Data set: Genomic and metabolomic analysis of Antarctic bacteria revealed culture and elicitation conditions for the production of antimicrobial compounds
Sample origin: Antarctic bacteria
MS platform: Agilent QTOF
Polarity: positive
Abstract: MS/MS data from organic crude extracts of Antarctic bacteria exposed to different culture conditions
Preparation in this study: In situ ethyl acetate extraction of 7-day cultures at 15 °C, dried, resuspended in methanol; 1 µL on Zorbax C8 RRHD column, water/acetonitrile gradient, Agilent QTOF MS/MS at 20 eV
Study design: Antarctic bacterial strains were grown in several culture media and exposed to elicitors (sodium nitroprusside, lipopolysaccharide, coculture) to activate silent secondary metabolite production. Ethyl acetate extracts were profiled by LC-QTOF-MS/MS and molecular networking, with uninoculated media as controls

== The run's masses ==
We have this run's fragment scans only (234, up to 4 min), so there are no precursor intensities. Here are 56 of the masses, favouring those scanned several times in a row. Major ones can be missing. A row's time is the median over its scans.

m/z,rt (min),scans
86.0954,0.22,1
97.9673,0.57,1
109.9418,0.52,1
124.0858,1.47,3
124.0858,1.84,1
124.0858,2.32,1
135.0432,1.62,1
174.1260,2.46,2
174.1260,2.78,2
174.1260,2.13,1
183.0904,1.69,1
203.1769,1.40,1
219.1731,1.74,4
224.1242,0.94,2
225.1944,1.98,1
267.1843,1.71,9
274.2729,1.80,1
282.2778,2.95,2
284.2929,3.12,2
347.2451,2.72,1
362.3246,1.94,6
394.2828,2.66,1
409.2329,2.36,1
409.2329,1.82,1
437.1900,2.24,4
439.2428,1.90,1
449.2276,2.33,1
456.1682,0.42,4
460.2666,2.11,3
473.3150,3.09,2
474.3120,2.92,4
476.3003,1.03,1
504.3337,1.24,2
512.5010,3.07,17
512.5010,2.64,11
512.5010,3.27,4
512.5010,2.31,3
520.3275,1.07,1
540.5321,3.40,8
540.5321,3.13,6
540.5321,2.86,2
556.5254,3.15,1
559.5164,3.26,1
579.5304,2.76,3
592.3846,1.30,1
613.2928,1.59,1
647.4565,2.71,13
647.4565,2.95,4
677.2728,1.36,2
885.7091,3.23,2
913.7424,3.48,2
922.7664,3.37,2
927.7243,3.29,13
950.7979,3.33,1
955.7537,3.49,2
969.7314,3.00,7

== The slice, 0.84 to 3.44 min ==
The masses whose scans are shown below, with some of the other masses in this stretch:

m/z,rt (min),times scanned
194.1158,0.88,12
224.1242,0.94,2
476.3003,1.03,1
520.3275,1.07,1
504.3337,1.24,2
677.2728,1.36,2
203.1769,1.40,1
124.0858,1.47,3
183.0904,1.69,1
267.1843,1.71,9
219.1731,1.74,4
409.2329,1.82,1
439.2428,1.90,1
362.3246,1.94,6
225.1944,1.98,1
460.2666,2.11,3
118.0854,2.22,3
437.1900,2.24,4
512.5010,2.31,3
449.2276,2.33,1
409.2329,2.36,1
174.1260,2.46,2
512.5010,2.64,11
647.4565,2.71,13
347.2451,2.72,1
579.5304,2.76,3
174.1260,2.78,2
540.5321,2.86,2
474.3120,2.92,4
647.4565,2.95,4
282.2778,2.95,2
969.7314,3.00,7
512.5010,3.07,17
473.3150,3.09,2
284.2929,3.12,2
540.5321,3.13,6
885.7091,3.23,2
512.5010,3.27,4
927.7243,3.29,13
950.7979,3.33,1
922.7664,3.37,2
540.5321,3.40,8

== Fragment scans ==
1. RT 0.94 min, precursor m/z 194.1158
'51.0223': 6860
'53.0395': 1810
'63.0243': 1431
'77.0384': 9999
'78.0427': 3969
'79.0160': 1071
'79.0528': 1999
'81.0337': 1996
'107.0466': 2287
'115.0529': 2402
The ion is C11H16NO2+.
Peak formulas, by exact mass: m/z 115.0529 C9H7+; m/z 81.0337 C5H5O+; m/z 79.0528 C6H7+; m/z 79.0160 C5H3O+; m/z 77.0384 C6H5+; m/z 63.0243 C5H3+; m/z 53.0395 C4H5+; m/z 51.0223 C4H3+

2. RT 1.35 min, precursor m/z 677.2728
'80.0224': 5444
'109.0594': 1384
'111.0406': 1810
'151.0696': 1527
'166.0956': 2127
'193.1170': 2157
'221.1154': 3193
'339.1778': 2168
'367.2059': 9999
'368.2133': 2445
Fragments with one fitting formula: 80.0224 C3H2N3+. Formula candidates: C29H45N2O16+ 0.09.

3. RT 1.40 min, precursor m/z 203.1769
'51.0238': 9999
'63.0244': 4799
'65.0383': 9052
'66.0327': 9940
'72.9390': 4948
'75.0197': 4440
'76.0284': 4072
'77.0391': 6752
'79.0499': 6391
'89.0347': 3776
Ion formula probably C15H23+. This scan alone may not settle the call. Much of the strong signal is not assigned to this ion.

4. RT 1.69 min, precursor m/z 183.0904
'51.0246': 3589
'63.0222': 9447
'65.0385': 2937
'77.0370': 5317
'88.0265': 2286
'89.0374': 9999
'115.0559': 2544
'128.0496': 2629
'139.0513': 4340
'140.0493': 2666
Ion C12H11N2+, likely [M+H]+ of C12H10N2; structure open.
Structure candidates for C12H10N2 [M+H]+, most likely first: 5,10-dihydrophenazine, c1ccc2c(c1)Nc1ccccc1N2: 7%; 9H-carbazol-3-amine, Nc1ccc2[nH]c3ccccc3c2c1: 5%; none of these: 88%
Peak formulas, by exact mass: m/z 140.0493 C10H6N+; m/z 128.0496 C9H6N+; m/z 89.0374 C7H5+; m/z 77.0370 C6H5+; m/z 65.0385 C5H5+; m/z 63.0222 C5H3+

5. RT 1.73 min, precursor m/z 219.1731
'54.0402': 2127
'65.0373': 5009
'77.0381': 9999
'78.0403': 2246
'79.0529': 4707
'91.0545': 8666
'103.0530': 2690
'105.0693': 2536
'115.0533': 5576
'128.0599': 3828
The ion is C15H23O+.
Peak formulas, by exact mass: m/z 115.0533 C9H7+; m/z 105.0693 C8H9+; m/z 103.0530 C8H7+; m/z 91.0545 C7H7+; m/z 79.0529 C6H7+; m/z 77.0381 C6H5+; m/z 65.0373 C5H5+

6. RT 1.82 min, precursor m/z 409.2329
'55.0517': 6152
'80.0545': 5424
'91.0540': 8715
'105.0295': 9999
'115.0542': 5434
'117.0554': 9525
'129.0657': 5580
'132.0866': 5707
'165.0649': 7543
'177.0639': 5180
Tentatively Medroxyprogesterone acetate, CC(=O)OC1(C(C)=O)CCC2C3CC(C)=C4CC(=O)CCC4(C)C3CCC21C (C24H34O4, [M+Na]+). This ion alone may not settle the call.
Peak formulas, by exact mass: m/z 117.0554 C5H9O3+; m/z 115.0542 C9H7+; m/z 105.0295 C5H6NaO+; m/z 91.0540 C7H7+

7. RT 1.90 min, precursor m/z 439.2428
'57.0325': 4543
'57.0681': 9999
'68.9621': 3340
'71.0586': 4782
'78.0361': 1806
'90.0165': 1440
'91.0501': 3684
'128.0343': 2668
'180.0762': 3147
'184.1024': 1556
Ion formula probably C25H36NaO5+. This ion alone may not settle the call.
Peak formulas, by exact mass: m/z 57.0681 C4H9+; m/z 57.0325 C3H5O+

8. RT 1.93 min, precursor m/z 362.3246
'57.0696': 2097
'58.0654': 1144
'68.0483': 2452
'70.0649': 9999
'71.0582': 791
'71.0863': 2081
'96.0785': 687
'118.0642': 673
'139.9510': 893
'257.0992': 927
The ion is C20H44NO4+.
Peak formulas, by exact mass: m/z 71.0863 C5H11+; m/z 57.0696 C4H9+

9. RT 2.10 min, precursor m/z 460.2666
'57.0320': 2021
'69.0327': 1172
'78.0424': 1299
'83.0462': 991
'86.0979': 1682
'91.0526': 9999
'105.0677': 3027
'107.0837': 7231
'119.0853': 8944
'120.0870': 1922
Fragments with one fitting formula: 119.0853 C9H11+, 57.0320 C3H5O+. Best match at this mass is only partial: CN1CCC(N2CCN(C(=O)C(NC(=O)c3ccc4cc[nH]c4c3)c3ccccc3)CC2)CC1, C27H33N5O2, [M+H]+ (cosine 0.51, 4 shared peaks).

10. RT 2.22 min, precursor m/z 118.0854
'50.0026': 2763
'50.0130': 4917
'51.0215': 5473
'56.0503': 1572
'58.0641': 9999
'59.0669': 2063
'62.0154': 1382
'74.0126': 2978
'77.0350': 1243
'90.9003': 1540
The ion is C5H12NO2+.
Peak formulas, by exact mass: m/z 58.0641 C3H8N+; m/z 56.0503 C3H6N+; m/z 51.0215 C4H3+

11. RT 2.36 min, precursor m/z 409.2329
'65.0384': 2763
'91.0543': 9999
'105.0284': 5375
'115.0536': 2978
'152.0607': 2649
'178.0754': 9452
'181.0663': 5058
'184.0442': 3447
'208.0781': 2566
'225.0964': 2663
Fragments with one fitting formula: 91.0543 C7H7+.

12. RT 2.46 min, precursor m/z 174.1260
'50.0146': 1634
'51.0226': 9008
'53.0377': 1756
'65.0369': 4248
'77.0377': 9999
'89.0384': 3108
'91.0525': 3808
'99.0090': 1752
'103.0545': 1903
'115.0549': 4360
The ion is C12H16N+.
Peak formulas, by exact mass: m/z 115.0549 C9H7+; m/z 103.0545 C8H7+; m/z 91.0525 C7H7+; m/z 89.0384 C7H5+; m/z 77.0377 C6H5+; m/z 65.0369 C5H5+; m/z 53.0377 C4H5+; m/z 51.0226 C4H3+

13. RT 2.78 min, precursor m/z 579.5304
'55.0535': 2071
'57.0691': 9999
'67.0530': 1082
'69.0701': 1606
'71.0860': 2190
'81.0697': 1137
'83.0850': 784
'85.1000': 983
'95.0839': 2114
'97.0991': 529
Ion formula probably C37H71O4+.
Peak formulas, by exact mass: m/z 95.0839 C7H11+; m/z 85.1000 C6H13+; m/z 83.0850 C6H11+; m/z 81.0697 C6H9+; m/z 71.0860 C5H11+; m/z 69.0701 C5H9+; m/z 67.0530 C5H7+; m/z 57.0691 C4H9+; m/z 55.0535 C4H7+

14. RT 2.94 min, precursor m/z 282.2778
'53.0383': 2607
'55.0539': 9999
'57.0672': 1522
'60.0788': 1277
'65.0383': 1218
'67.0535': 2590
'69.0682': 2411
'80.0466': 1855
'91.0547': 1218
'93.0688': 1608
The ion is C18H36NO+. Class: Fatty Acyls.
Peak formulas, by exact mass: m/z 93.0688 C7H9+; m/z 91.0547 C7H7+; m/z 69.0682 C5H9+; m/z 67.0535 C5H7+; m/z 65.0383 C5H5+; m/z 55.0539 C4H7+; m/z 53.0383 C4H5+

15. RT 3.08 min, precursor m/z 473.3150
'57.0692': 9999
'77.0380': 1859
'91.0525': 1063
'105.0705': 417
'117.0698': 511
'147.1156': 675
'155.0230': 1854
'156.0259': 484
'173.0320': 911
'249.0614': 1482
The ion is C29H46O3P+. Class: Benzene and substituted derivatives.
Peak formulas, by exact mass: m/z 147.1156 C11H15+; m/z 117.0698 C9H9+; m/z 105.0705 C8H9+; m/z 91.0525 C7H7+; m/z 77.0380 C6H5+; m/z 57.0692 C4H9+

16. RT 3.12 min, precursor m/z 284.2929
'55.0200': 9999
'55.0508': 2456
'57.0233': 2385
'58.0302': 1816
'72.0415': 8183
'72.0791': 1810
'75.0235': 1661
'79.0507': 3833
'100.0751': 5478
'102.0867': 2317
Ion formula probably C18H38NO+. This scan alone may not settle the call. Much of the strong signal is not assigned to this ion.

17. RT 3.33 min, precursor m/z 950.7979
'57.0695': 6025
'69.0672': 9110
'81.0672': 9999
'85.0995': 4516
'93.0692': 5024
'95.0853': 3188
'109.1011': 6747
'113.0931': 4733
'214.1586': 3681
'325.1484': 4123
Ion formula probably C57H108NO9+. This ion alone may not settle the call.

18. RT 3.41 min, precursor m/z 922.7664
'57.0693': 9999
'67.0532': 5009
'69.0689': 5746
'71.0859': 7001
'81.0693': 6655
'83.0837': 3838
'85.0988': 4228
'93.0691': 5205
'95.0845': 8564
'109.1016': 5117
Ion formula probably C55H104NO9+.
Peak formulas, by exact mass: m/z 109.1016 C8H13+; m/z 95.0845 C7H11+; m/z 93.0691 C7H9+; m/z 83.0837 C6H11+; m/z 81.0693 C6H9+; m/z 71.0859 C5H11+; m/z 69.0689 C5H9+; m/z 67.0532 C5H7+; m/z 57.0693 C4H9+

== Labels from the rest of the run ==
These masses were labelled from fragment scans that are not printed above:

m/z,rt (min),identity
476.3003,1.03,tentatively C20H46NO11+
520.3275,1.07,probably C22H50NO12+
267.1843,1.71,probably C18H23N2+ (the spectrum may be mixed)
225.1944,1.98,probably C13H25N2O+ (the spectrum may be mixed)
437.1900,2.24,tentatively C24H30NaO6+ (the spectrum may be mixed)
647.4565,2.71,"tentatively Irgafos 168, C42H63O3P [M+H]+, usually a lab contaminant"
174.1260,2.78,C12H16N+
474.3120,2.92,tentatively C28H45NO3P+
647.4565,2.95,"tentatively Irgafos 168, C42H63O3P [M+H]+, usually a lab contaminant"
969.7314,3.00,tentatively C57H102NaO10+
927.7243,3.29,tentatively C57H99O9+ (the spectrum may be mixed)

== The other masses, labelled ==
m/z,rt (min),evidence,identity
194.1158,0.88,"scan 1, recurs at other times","C11H16NO2+ (perhaps background, or a peak's tail)"
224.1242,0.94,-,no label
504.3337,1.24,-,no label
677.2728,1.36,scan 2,no label
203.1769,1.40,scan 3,tentatively C15H23+ (the spectrum may be mixed)
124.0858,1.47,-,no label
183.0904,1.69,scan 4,probably C12H10N2 [M+H]+
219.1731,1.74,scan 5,C15H23O+
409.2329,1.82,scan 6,"tentatively Medroxyprogesterone acetate, C24H34O4 [M+Na]+"
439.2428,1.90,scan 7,tentatively C25H36NaO5+
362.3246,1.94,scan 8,C20H44NO4+
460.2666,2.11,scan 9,no label
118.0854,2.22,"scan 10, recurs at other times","C5H12NO2+ (perhaps background, or a peak's tail)"
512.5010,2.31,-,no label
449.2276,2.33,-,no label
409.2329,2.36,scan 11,no label
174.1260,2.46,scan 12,C12H16N+
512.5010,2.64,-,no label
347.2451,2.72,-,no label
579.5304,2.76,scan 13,tentatively C37H71O4+
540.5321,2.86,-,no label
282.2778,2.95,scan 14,C18H36NO+
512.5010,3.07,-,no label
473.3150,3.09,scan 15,C29H46O3P+
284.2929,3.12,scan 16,tentatively C18H38NO+ (the spectrum may be mixed)
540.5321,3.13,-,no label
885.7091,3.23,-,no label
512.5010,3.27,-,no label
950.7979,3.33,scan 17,tentatively C57H108NO9+
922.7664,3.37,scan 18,tentatively C55H104NO9+
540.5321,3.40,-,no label